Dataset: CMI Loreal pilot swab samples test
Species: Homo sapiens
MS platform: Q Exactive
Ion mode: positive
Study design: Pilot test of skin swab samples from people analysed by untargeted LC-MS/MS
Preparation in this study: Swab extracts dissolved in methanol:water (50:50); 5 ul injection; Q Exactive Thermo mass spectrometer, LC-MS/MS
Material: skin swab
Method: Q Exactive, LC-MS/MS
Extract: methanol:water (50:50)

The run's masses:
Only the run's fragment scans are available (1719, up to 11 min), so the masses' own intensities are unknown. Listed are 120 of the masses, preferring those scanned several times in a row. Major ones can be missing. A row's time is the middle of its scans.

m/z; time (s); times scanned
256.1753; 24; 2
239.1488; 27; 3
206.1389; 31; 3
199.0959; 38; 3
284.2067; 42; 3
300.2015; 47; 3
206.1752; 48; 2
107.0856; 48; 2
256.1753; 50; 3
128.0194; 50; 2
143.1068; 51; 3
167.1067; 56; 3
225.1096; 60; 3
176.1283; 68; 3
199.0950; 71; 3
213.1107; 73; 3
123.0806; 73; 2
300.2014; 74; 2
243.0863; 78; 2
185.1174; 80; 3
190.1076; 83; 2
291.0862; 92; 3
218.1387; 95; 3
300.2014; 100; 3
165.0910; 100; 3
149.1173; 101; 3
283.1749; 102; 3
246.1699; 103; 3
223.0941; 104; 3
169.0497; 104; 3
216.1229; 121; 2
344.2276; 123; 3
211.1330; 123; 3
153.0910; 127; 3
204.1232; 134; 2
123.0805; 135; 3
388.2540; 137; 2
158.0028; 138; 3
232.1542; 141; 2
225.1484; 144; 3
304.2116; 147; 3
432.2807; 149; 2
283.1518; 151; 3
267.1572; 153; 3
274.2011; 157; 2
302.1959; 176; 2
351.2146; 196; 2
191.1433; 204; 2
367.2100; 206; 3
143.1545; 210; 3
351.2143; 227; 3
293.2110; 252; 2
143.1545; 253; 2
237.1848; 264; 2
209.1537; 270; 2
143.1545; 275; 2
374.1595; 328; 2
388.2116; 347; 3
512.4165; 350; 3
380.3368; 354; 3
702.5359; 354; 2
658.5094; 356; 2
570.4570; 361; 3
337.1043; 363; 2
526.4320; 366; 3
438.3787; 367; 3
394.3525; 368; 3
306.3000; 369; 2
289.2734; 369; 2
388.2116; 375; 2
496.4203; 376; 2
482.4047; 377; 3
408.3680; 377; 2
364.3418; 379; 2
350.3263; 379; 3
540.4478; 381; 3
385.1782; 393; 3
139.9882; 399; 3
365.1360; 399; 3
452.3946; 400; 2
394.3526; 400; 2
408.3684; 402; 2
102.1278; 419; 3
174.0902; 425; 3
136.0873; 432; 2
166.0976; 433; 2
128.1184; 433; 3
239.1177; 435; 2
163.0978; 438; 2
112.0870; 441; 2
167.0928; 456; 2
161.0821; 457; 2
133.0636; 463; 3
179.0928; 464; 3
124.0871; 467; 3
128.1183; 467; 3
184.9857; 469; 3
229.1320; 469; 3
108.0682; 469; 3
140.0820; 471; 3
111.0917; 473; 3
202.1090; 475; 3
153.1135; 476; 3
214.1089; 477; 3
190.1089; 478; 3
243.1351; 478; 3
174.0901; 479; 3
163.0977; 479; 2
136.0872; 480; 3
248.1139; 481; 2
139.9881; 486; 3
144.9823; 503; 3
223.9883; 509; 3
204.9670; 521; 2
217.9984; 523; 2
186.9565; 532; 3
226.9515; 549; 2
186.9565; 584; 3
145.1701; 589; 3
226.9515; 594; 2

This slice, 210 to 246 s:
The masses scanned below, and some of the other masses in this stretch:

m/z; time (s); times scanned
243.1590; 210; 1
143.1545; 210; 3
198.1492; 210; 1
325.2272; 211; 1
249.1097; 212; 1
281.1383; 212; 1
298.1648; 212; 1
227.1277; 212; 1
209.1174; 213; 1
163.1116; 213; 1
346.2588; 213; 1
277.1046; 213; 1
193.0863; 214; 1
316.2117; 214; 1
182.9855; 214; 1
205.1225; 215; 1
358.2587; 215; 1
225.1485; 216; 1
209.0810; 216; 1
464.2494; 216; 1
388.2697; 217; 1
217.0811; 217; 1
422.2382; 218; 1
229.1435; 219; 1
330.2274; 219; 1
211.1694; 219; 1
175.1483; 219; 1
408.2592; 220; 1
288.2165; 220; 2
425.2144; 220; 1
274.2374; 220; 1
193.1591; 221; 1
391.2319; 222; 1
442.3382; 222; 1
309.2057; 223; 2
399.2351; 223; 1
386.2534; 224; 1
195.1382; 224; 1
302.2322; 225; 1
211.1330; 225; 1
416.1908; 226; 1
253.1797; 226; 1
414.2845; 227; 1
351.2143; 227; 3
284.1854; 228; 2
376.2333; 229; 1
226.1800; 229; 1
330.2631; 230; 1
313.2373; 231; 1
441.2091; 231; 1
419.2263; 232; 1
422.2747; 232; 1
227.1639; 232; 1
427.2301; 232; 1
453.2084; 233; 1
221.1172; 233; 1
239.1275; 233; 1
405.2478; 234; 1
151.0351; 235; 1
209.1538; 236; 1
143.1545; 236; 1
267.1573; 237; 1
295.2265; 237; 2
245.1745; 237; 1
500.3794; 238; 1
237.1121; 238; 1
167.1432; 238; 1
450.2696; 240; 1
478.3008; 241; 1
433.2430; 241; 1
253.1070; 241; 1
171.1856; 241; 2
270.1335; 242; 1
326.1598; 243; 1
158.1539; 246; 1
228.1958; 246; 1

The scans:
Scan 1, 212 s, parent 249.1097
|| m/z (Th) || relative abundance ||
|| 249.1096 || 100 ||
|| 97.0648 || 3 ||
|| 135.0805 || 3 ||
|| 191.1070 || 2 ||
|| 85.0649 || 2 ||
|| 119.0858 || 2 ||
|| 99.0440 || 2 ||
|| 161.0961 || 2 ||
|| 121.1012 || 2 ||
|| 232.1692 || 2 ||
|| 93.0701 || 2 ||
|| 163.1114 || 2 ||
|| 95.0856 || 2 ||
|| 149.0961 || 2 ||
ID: Tentative composition C12H18NaO4+. A better scan would help confirm this. Confidence 0.73.
Assigned peaks:
85.0649: C5H9O+
93.0701: C7H9+
95.0856: C7H11+
97.0648: C6H9O+
99.0440: C5H7O2+
119.0858: C9H11+
121.1012: C9H13+
135.0805: C9H11O+
149.0961: C10H13O+
161.0961: C11H13O+
163.1114: C11H15O+
191.1070: C12H15O2+
249.1096: precursor

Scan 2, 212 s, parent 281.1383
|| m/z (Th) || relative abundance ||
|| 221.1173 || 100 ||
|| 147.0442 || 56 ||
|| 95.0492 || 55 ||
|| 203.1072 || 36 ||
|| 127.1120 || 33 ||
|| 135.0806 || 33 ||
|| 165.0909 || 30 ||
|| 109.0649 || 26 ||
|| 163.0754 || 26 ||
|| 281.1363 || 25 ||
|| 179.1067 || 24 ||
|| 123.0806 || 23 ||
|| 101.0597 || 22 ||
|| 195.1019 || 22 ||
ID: Ion formula C15H21O5+; adduct and structure open. Confidence 1.00.
Assigned peaks:
95.0492: C6H7O+
101.0597: C5H9O2+
109.0649: C7H9O+
123.0806: C8H11O+
127.1120: C8H15O+
135.0806: C9H11O+
147.0442: C9H7O2+
163.0754: C10H11O2+
165.0909: C10H13O2+
179.1067: C11H15O2+
195.1019: C11H15O3+
203.1072: C13H15O2+
221.1173: C13H17O3+
281.1363: precursor

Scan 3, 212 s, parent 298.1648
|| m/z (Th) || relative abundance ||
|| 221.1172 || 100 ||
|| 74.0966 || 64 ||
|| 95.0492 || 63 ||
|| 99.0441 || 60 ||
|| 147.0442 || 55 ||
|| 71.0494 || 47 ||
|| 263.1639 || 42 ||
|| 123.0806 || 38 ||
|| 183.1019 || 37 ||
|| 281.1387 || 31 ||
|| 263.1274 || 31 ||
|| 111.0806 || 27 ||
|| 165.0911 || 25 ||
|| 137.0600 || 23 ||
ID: Ion formula C15H24NO5+; adduct and structure open. Confidence 1.00.
Assigned peaks:
71.0494: C4H7O+
95.0492: C6H7O+
99.0441: C5H7O2+
111.0806: C7H11O+
123.0806: C8H11O+
137.0600: C8H9O2+
147.0442: C9H7O2+
165.0911: C10H13O2+
183.1019: C10H15O3+
221.1172: C13H17O3+
263.1274: C15H19O4+
281.1387: C15H21O5+

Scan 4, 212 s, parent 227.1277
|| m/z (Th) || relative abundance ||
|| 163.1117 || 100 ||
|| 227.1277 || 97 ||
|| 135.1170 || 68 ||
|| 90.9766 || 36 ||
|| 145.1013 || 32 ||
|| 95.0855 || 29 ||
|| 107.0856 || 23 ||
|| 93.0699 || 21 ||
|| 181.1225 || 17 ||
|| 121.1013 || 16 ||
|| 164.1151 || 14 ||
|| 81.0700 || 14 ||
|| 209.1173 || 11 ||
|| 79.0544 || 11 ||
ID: Ion C12H19O4+, likely [M+H]+ of C12H18O4; structure open. Confidence 0.91.
Assigned peaks:
79.0544: C6H7+
81.0700: C6H9+
93.0699: C7H9+
95.0855: C7H11+
107.0856: C8H11+
121.1013: C9H13+
135.1170: C10H15+
145.1013: C11H13+
163.1117: C11H15O+
181.1225: C11H17O2+
209.1173: C12H17O3+
227.1277: precursor

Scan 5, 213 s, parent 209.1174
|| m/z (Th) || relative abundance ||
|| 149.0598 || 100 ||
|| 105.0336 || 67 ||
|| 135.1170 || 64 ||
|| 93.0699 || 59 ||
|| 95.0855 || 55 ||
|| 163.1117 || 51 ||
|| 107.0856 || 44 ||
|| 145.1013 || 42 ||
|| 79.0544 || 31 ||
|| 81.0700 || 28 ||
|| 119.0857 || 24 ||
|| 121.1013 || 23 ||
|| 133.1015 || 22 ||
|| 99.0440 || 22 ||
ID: Elutes with scan 4, and the two masses fit one molecule, C12H18O4, as [M+H]+ there and [M+H-H2O]+ here. The ion is then C12H17O3+.
Assigned peaks:
79.0544: C6H7+
81.0700: C6H9+
93.0699: C7H9+
95.0855: C7H11+
99.0440: C5H7O2+
105.0336: C7H5O+
107.0856: C8H11+
119.0857: C9H11+
121.1013: C9H13+
133.1015: C10H13+
135.1170: C10H15+
145.1013: C11H13+
149.0598: C9H9O2+
163.1117: C11H15O+

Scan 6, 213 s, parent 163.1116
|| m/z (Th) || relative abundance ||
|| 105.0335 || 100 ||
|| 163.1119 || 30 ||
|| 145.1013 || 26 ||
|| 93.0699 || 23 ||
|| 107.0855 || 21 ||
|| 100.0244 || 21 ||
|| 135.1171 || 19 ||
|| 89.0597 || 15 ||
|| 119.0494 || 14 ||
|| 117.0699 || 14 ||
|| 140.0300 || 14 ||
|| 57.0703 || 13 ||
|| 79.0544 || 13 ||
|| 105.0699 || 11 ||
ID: Ion formula C11H15O+; adduct and structure open. Confidence 1.00.
Assigned peaks:
57.0703: C4H9+
79.0544: C6H7+
93.0699: C7H9+
105.0335: C7H5O+
105.0699: C8H9+
107.0855: C8H11+
117.0699: C9H9+
119.0494: C8H7O+
135.1171: C10H15+
145.1013: C11H13+
163.1119: precursor

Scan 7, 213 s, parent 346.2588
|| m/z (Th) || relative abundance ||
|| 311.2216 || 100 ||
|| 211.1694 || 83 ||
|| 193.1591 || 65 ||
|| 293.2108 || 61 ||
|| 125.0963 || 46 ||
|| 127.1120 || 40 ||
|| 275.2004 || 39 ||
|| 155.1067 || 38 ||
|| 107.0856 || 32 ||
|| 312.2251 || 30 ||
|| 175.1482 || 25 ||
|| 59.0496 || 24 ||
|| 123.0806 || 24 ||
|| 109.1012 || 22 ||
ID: Ion C18H36NO5+, likely [M+NH4]+ of C18H32O5; structure open. Confidence 0.92.
Assigned peaks:
59.0496: C3H7O+
107.0856: C8H11+
109.1012: C8H13+
123.0806: C8H11O+
125.0963: C8H13O+
127.1120: C8H15O+
155.1067: C9H15O2+
175.1482: C13H19+
211.1694: C13H23O2+
275.2004: C18H27O2+
293.2108: C18H29O3+
311.2216: C18H31O4+

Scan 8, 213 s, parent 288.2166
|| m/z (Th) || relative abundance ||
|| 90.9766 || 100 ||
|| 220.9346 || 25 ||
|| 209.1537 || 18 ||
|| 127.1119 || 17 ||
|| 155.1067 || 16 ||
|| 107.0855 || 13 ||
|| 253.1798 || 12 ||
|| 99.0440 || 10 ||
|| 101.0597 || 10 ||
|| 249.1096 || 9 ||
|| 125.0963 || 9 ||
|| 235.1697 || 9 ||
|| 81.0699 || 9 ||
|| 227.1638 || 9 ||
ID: Ion C15H30NO4+, likely [M+NH4]+ of C15H26O4; structure open. Much of the strong signal is not assigned to this ion.

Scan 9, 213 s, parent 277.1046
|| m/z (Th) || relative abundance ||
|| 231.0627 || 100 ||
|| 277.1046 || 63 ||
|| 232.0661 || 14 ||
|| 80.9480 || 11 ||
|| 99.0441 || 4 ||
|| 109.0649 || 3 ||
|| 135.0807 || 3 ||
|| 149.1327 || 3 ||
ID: Ion C13H18NaO5+, likely [M+Na]+ of C13H18O5; structure open. Confidence 0.95.
Assigned peaks:
231.0627: C11H12NaO4+
277.1046: precursor

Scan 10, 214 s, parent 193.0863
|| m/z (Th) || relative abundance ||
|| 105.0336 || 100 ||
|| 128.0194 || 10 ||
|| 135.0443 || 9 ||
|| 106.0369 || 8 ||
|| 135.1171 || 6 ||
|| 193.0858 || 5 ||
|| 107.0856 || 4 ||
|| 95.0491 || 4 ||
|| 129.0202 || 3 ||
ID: Tentative composition C11H13O3+. Confidence 0.78.
Ranked candidates for C11H12O3 [M+H]+:
Ethyl benzoylacetate, CCOC(=O)CC(=O)c1ccccc1 (0.11)
[(E)-4-hydroxybut-2-enyl] benzoate, O=C(OCC=CCO)c1ccccc1 (0.06)
something else (0.83)
Assigned peaks:
105.0336: C7H5O+
135.0443: C8H7O2+
193.0858: precursor

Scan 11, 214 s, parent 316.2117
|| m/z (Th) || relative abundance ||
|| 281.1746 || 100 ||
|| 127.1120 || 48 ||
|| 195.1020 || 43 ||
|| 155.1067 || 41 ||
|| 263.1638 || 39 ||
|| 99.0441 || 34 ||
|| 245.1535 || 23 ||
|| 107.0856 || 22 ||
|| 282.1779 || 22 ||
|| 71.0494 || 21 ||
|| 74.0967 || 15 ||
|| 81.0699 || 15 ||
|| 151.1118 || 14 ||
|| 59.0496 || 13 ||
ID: Ion C16H30NO5+, likely [M+NH4]+ of C16H26O5; structure open. Confidence 0.95.
Assigned peaks:
59.0496: C3H7O+
71.0494: C4H7O+
81.0699: C6H9+
99.0441: C5H7O2+
107.0856: C8H11+
127.1120: C8H15O+
151.1118: C10H15O+
155.1067: C9H15O2+
245.1535: C16H21O2+
263.1638: C16H23O3+
281.1746: C16H25O4+

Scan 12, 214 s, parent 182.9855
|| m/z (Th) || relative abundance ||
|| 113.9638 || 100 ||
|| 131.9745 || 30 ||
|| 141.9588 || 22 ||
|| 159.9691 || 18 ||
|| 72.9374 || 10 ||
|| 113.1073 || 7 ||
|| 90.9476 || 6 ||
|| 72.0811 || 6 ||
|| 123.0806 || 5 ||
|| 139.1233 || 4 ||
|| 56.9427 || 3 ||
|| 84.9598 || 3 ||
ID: Reads as inorganic or metal-containing ion. Confidence 0.80.

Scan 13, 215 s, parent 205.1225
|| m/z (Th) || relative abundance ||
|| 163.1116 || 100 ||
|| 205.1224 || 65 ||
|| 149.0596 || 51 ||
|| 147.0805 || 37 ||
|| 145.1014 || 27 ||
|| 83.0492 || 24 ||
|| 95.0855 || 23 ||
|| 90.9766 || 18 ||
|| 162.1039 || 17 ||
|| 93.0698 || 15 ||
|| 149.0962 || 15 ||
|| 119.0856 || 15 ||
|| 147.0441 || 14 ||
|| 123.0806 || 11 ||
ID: Ion formula C13H17O2+; adduct and structure open. Confidence 0.99.
Assigned peaks:
83.0492: C5H7O+
93.0698: C7H9+
95.0855: C7H11+
119.0856: C9H11+
123.0806: C8H11O+
145.1014: C11H13+
147.0441: C9H7O2+
147.0805: C10H11O+
149.0596: C9H9O2+
149.0962: C10H13O+
162.1039: C11H14O+•
163.1116: C11H15O+
205.1224: precursor

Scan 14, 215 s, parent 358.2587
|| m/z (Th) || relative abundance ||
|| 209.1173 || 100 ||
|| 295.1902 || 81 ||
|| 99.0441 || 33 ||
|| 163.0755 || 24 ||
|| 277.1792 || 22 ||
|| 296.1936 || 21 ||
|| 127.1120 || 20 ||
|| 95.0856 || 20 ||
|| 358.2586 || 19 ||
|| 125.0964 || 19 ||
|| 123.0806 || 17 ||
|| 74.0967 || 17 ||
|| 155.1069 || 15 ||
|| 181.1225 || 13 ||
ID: Ion C19H36NO5+, likely [M+NH4]+ of C19H32O5; structure open. Confidence 0.77.
Assigned peaks:
95.0856: C7H11+
99.0441: C5H7O2+
123.0806: C8H11O+
125.0964: C8H13O+
127.1120: C8H15O+
155.1069: C9H15O2+
163.0755: C10H11O2+
181.1225: C11H17O2+
277.1792: C17H25O3+
295.1902: C17H27O4+
358.2586: precursor

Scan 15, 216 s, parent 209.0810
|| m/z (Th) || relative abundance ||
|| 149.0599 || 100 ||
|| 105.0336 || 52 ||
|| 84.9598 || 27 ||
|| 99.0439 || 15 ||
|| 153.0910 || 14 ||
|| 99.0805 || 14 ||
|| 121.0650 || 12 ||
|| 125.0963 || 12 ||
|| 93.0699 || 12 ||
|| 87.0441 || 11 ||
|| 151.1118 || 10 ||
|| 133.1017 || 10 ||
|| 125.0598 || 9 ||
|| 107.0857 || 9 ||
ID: Ion C11H13O4+, likely [M+H]+ of C11H12O4; structure open. Confidence 0.77.
Ranked candidates for C11H12O4 [M+H]+:
methyl 2-methoxy-3-oxo-3-phenylpropanoate, COC(=O)C(OC)C(=O)c1ccccc1 (0.07)
3,3-dimethoxy-1-phenylpropane-1,2-dione, COC(OC)C(=O)C(=O)c1ccccc1 (0.04)
something else (0.89)
Assigned peaks:
87.0441: C4H7O2+
93.0699: C7H9+
99.0439: C5H7O2+
105.0336: C7H5O+
107.0857: C8H11+
121.0650: C8H9O+
125.0598: C7H9O2+
125.0963: C8H13O+
149.0599: C9H9O2+
153.0910: C9H13O2+

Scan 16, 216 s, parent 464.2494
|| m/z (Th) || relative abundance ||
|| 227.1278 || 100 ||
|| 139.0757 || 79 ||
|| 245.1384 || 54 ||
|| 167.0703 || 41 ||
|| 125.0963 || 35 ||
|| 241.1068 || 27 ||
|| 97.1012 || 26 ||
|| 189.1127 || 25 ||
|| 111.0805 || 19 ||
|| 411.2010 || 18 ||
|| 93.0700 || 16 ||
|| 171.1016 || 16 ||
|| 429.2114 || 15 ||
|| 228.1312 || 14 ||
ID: Tentative composition C21H38NO10+.
Assigned peaks:
93.0700: C7H9+
97.1012: C7H13+
111.0805: C7H11O+
125.0963: C8H13O+
139.0757: C8H11O2+
167.0703: C9H11O3+
171.1016: C9H15O3+
189.1127: C9H17O4+
227.1278: C12H19O4+
241.1068: C12H17O5+
245.1384: C12H21O5+
411.2010: C21H31O8+
429.2114: C21H33O9+

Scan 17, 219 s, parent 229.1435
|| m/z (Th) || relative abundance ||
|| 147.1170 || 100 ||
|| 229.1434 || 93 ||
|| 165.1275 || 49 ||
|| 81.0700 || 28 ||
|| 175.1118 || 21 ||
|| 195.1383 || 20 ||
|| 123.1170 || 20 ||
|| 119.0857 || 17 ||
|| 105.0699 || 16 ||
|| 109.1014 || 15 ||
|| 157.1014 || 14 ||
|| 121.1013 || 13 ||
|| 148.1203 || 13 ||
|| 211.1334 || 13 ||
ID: Level 3: C12H20O4 | [M+H]+ | FA 12:2;O2 or isomer. Only the carbons, unsaturation and extra oxygens of the chain are known. (fatty acid).
Assigned peaks:
81.0700: C6H9+
105.0699: C8H9+
109.1014: C8H13+
119.0857: C9H11+
121.1013: C9H13+
123.1170: C9H15+
147.1170: C11H15+
157.1014: C12H13+
165.1275: C11H17O+
175.1118: C12H15O+
229.1434: precursor

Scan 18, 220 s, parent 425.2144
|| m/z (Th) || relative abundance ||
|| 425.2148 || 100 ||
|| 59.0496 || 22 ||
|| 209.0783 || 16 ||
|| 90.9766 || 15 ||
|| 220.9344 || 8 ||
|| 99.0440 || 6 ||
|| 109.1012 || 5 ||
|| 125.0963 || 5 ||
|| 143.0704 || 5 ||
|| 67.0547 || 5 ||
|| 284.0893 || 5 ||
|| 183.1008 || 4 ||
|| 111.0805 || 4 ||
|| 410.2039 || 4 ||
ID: Tentative composition C20H34NaO8+. Another ion of the same compound would help confirm this. Confidence 0.70.
Assigned peaks:
59.0496: C3H7O+
67.0547: C5H7+
99.0440: C5H7O2+
109.1012: C8H13+
111.0805: C7H11O+
125.0963: C8H13O+
143.0704: C7H11O3+
183.1008: C10H15O3+
209.0783: C9H14NaO4+
425.2148: precursor

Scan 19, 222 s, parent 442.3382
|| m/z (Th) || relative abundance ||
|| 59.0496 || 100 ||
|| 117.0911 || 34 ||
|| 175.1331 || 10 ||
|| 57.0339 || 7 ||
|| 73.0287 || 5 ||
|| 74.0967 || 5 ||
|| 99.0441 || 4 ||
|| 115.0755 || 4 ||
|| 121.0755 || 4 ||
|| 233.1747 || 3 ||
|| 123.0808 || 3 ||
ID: Tentatively PPG (7), CC(O)COC(C)COC(C)COC(C)COC(C)COC(C)COC(C)CO (C21H44O8, [M+NH4]+). Confidence 0.70. Likely class: Organooxygen compounds.
Ranked candidates for C21H44O8 [M+NH4]+:
PPG (7), CC(O)COC(C)COC(C)COC(C)COC(C)COC(C)COC(C)CO (0.70)
CC(O)COCC(C)OCC(C)OCC(C)OCC(C)OCC(C)OCC(C)O (0.05)
something else (0.25)
Assigned peaks:
57.0339: C3H5O+
59.0496: C3H7O+
73.0287: C3H5O2+
99.0441: C5H7O2+
115.0755: C6H11O2+
117.0911: C6H13O2+
175.1331: C9H19O3+

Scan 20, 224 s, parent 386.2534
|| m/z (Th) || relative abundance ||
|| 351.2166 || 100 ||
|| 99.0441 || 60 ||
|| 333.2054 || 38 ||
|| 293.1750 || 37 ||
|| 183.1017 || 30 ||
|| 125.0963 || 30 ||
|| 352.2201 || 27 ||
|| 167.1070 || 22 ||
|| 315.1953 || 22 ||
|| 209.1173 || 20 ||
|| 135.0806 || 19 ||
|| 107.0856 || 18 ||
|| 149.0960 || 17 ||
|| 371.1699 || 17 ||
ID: Tentative composition C20H36NO6+. Confidence 0.85.
Assigned peaks:
99.0441: C5H7O2+
107.0856: C8H11+
125.0963: C8H13O+
135.0806: C9H11O+
149.0960: C10H13O+
167.1070: C10H15O2+
183.1017: C10H15O3+
209.1173: C12H17O3+
293.1750: C17H25O4+
315.1953: C20H27O3+
333.2054: C20H29O4+
351.2166: C20H31O5+

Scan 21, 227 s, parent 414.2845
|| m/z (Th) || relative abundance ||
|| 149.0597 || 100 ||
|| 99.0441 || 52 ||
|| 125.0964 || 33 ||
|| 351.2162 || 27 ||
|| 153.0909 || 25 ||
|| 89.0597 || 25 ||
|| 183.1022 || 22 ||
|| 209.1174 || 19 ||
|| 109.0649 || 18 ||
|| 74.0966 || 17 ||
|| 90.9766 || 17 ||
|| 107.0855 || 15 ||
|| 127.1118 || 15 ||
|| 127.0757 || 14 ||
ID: Tentative composition C22H40NO6+. Confidence 0.60.
Assigned peaks:
74.0966: C4H12N+
99.0441: C5H7O2+
107.0855: C8H11+
109.0649: C7H9O+
125.0964: C8H13O+
127.0757: C7H11O2+
127.1118: C8H15O+
149.0597: C9H9O2+
153.0909: C9H13O2+
183.1022: C10H15O3+
209.1174: C12H17O3+
351.2162: C20H31O5+

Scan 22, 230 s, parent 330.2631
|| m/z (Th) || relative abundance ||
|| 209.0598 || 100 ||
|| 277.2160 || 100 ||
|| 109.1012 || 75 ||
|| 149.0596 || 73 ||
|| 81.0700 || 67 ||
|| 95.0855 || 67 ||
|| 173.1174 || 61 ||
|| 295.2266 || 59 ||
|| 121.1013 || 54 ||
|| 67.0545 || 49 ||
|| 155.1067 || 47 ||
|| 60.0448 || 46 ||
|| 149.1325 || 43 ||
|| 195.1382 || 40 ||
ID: Ion formula C18H36NO4+; adduct and structure open. Confidence 1.00.
Assigned peaks:
67.0545: C5H7+
81.0700: C6H9+
95.0855: C7H11+
109.1012: C8H13+
121.1013: C9H13+
149.0596: C9H9O2+
149.1325: C11H17+
155.1067: C9H15O2+
173.1174: C9H17O3+
277.2160: C18H29O2+
295.2266: C18H31O3+

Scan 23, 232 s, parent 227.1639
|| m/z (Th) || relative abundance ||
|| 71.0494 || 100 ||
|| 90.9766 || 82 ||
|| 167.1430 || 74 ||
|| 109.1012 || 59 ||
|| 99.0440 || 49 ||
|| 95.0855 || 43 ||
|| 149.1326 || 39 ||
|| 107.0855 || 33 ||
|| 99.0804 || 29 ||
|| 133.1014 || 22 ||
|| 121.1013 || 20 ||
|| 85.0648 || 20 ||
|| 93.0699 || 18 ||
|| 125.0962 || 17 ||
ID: Ion C13H23O3+, likely [M+H]+ of C13H22O3; structure open. Confidence 0.76.
Assigned peaks:
71.0494: C4H7O+
85.0648: C5H9O+
93.0699: C7H9+
95.0855: C7H11+
99.0440: C5H7O2+
99.0804: C6H11O+
107.0855: C8H11+
109.1012: C8H13+
121.1013: C9H13+
125.0962: C8H13O+
133.1014: C10H13+
149.1326: C11H17+
167.1430: C11H19O+

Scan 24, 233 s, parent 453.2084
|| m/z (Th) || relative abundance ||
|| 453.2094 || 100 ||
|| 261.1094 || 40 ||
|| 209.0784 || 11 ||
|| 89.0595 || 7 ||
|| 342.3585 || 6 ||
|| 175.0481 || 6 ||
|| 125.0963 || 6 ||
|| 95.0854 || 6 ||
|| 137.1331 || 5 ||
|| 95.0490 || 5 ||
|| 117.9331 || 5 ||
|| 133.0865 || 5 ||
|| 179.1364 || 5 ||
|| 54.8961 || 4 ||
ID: Ion C21H34NaO9+, likely [M+Na]+ of C21H34O9; structure open. A better scan would help confirm this. Confidence 0.81.
Assigned peaks:
89.0595: C4H9O2+
95.0490: C6H7O+
95.0854: C7H11+
125.0963: C8H13O+
133.0865: C6H13O3+
137.1331: C10H17+
209.0784: C9H14NaO4+
261.1094: C13H18NaO4+
453.2094: precursor

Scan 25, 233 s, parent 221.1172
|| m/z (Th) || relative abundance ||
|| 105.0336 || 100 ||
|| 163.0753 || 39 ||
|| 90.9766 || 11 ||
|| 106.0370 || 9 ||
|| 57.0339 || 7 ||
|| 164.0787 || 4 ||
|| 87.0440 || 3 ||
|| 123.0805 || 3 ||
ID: Ion C13H17O3+, likely [M+H]+ of C13H16O3; structure open. Confidence 0.82.
Assigned peaks:
57.0339: C3H5O+
105.0336: C7H5O+
163.0753: C10H11O2+

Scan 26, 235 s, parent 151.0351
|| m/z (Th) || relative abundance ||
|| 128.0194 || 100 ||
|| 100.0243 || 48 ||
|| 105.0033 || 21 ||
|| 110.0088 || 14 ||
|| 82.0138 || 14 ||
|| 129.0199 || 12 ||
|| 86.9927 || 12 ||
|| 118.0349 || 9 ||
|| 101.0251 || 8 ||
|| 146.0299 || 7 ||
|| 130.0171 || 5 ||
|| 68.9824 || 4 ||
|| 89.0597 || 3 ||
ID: Probably not a sample metabolite as such: magnesium adduct ion, MgC5H7N2O2+. Confidence 0.79.

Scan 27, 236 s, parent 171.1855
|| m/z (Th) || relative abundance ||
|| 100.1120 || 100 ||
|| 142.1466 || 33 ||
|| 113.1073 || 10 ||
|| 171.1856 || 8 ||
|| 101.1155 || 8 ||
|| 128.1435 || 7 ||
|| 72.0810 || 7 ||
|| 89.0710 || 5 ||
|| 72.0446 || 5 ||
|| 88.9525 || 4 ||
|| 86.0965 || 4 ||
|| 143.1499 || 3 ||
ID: Ion C10H23N2+, likely [M+H]+ of C10H22N2; structure open. Confidence 0.89.
Ranked candidates for C10H22N2 [M+H]+:
N,N,N',N'-tetraethylethene-1,2-diamine, CCN(C=CN(CC)CC)CC (0.14)
something else (0.86)
Assigned peaks:
72.0810: C4H10N+
86.0965: C5H12N+
100.1120: C6H14N+
113.1073: C6H13N2+
128.1435: C8H18N+
171.1856: precursor

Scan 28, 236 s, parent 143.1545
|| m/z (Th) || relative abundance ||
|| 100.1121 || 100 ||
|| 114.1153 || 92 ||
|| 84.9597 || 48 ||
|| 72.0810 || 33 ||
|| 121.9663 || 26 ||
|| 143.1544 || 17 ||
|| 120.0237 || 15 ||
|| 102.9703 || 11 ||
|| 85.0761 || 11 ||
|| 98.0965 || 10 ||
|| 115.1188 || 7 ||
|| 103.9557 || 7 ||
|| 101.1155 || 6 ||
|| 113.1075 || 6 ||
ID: Ion C8H19N2+, likely [M+H]+ of C8H18N2; structure open. Confidence 0.74.
Assigned peaks:
72.0810: C4H10N+
85.0761: C4H9N2+
98.0965: C6H12N+
100.1121: C6H14N+
113.1075: C6H13N2+
143.1544: precursor

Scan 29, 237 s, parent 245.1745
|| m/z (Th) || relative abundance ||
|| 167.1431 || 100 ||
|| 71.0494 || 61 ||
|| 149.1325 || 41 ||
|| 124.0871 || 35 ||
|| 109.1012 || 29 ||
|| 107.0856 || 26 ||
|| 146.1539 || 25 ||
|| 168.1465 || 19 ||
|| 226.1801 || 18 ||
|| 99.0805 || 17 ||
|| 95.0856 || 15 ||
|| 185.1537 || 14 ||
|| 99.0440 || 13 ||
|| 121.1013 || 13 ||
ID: Ion C13H25O4+, likely [M+H]+ of C13H24O4; structure open. Confidence 0.89.
Assigned peaks:
71.0494: C4H7O+
95.0856: C7H11+
99.0440: C5H7O2+
99.0805: C6H11O+
107.0856: C8H11+
109.1012: C8H13+
121.1013: C9H13+
149.1325: C11H17+
167.1431: C11H19O+
185.1537: C11H21O2+

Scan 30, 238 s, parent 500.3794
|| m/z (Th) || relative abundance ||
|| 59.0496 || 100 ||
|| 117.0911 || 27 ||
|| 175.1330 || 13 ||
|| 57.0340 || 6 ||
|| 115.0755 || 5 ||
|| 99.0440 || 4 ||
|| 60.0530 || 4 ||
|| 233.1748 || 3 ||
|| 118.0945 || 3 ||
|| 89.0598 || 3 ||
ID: [M+NH4]+ of C24H50O9, probably PPG (8), CC(O)COC(C)COC(C)COC(C)COC(C)COC(C)COC(C)COC(C)CO. Confidence 0.72. Likely class: Organooxygen compounds.
Ranked candidates for C24H50O9 [M+NH4]+:
PPG (8), CC(O)COC(C)COC(C)COC(C)COC(C)COC(C)COC(C)COC(C)CO (0.72)
CC(O)COC(C)COC(C)COC(C)COCC(C)OCC(C)OCC(C)OCC(C)O (0.06)
something else (0.22)
Assigned peaks:
57.0340: C3H5O+
59.0496: C3H7O+
115.0755: C6H11O2+
117.0911: C6H13O2+
175.1330: C9H19O3+

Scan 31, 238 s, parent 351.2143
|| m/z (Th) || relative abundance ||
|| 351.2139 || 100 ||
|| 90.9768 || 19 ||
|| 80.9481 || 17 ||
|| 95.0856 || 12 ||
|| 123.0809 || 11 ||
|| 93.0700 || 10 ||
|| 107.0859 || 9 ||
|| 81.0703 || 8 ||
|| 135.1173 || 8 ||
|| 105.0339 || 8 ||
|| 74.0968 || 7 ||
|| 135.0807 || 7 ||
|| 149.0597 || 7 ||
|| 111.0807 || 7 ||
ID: Ion C18H32NaO5+, likely [M+Na]+ of C18H32O5; structure open. Another ion of the same compound would help confirm this. Confidence 0.70.
Assigned peaks:
81.0703: C6H9+
93.0700: C7H9+
95.0856: C7H11+
105.0339: C7H5O+
107.0859: C8H11+
111.0807: C7H11O+
123.0809: C8H11O+
135.0807: C9H11O+
135.1173: C10H15+
149.0597: C9H9O2+
351.2139: precursor

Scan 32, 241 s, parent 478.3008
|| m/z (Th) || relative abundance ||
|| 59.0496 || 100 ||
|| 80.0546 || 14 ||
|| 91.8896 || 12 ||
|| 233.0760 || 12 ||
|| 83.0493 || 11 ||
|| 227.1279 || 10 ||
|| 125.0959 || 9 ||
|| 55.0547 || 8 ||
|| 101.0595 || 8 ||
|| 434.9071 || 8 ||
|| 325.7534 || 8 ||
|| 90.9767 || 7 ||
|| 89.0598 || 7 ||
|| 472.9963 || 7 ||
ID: Tentative composition C23H44NO9+. Confidence 0.52.
Assigned peaks:
55.0547: C4H7+
59.0496: C3H7O+
83.0493: C5H7O+
89.0598: C4H9O2+
101.0595: C5H9O2+
125.0959: C8H13O+
227.1279: C12H19O4+

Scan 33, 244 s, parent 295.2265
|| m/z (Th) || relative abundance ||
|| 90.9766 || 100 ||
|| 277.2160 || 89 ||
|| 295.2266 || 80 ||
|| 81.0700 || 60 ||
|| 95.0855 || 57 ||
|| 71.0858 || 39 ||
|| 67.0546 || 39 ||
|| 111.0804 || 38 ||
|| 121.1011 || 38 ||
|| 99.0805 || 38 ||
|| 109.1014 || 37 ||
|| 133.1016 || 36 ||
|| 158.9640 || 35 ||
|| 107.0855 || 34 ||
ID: Ion C18H31O3+, likely [M+H]+ of C18H30O3; structure open. Confidence 0.81.
Assigned peaks:
67.0546: C5H7+
71.0858: C5H11+
81.0700: C6H9+
95.0855: C7H11+
99.0805: C6H11O+
107.0855: C8H11+
109.1014: C8H13+
111.0804: C7H11O+
121.1011: C9H13+
133.1016: C10H13+
277.2160: C18H29O2+
295.2266: precursor

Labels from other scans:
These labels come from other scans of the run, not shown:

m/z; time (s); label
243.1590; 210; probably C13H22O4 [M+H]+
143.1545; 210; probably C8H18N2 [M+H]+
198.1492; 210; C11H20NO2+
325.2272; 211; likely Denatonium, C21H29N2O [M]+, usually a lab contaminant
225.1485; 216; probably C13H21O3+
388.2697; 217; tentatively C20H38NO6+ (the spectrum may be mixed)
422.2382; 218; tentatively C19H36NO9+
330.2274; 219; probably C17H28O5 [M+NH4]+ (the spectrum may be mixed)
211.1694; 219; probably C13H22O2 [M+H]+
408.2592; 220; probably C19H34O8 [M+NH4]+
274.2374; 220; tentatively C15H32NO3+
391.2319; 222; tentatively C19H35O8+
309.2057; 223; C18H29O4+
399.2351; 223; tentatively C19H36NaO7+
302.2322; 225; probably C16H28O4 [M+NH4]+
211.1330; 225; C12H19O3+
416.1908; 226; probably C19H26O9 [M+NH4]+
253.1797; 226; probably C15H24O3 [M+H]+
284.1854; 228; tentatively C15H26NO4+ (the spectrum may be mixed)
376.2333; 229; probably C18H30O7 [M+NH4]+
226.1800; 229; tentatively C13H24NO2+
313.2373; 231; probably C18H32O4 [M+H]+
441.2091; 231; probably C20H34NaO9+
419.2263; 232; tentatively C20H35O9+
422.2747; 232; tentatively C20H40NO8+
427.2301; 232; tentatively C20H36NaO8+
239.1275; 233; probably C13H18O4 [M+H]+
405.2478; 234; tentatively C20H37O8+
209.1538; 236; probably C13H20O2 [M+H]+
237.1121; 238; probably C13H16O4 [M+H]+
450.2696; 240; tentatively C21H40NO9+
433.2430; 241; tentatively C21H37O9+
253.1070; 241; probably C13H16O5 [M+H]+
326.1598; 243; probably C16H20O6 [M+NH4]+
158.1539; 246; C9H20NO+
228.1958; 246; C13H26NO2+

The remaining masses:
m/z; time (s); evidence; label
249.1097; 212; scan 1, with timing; probably [M+Na]+ of the molecule that gives 227.1277 (C12H18O4)
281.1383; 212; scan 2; C15H21O5+
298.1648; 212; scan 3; C15H24NO5+
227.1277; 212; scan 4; probably C12H18O4 [M+H]+
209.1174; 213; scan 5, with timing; probably [M+H-H2O]+ of the molecule that gives 227.1277 (C12H18O4)
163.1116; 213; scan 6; C11H15O+
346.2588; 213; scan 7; probably C18H32O5 [M+NH4]+
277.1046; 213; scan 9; probably C13H18O5 [M+Na]+
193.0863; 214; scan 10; tentatively C11H13O3+
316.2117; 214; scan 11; probably C16H26O5 [M+NH4]+
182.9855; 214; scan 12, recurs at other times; probably an inorganic or metal-containing ion (perhaps background, or a peak's tail)
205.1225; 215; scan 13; C13H17O2+
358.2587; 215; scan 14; probably C19H32O5 [M+NH4]+
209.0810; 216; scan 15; probably C11H12O4 [M+H]+
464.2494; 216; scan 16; tentatively C21H38NO10+
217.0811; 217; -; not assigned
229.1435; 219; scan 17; tentatively FA 12:2;O2 or an isomer, C12H20O4 [M+H]+
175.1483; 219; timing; probably [M+H-2H2O]+ of the molecule that gives 211.1694 (C13H22O2)
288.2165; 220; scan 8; probably C15H26O4 [M+NH4]+ (the spectrum may be mixed)
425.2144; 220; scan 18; tentatively C20H34NaO8+
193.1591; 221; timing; probably [M+H-H2O]+ of the molecule that gives 211.1694 (C13H22O2)
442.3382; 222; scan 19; tentatively PPG (7), C21H44O8 [M+NH4]+, usually a lab contaminant
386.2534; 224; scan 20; tentatively C20H36NO6+
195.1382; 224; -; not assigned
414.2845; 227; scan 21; tentatively C22H40NO6+
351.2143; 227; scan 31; probably C18H32O5 [M+Na]+
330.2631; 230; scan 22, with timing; probably [M+NH4]+ of the molecule that gives 313.2373 (C18H32O4)
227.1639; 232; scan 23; probably C13H22O3 [M+H]+
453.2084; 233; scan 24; probably C21H34O9 [M+Na]+
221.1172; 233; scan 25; probably C13H16O3 [M+H]+
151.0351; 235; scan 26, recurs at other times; probably a magnesium adduct ion (perhaps background, or a peak's tail)
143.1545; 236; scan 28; probably C8H18N2 [M+H]+
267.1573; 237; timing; probably [M+Na]+ of the molecule that gives 245.1745 (C13H24O4)
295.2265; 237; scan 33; probably C18H30O3 [M+H]+
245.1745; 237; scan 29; probably C13H24O4 [M+H]+
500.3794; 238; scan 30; likely PPG (8), C24H50O9 [M+NH4]+, usually a lab contaminant
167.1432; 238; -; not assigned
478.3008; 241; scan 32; tentatively C23H44NO9+
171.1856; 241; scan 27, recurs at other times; probably C10H22N2 [M+H]+ (perhaps background, or a peak's tail)
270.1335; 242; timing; probably [M+NH4]+ of the molecule that gives 253.1070 (C13H16O5)

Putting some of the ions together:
- At 212 s, 3 masses probably come from one molecule, C12H18O4: 227.1277 [M+H]+, 249.1097 [M+Na]+ and 209.1174 [M+H-H2O]+.
- At 219 s, 3 masses probably come from one molecule, C13H22O2: 211.1694 [M+H]+, 193.1591 [M+H-H2O]+ and 175.1483 [M+H-2H2O]+.
- At 231 s, 2 masses probably come from one molecule, C18H32O4: 313.2373 [M+H]+ and 330.2631 [M+NH4]+.
- At 237 s, 2 masses probably come from one molecule, C13H24O4: 245.1745 [M+H]+ and 267.1573 [M+Na]+.
- At 241 s, 2 masses probably come from one molecule, C13H16O5: 253.1070 [M+H]+ and 270.1335 [M+NH4]+.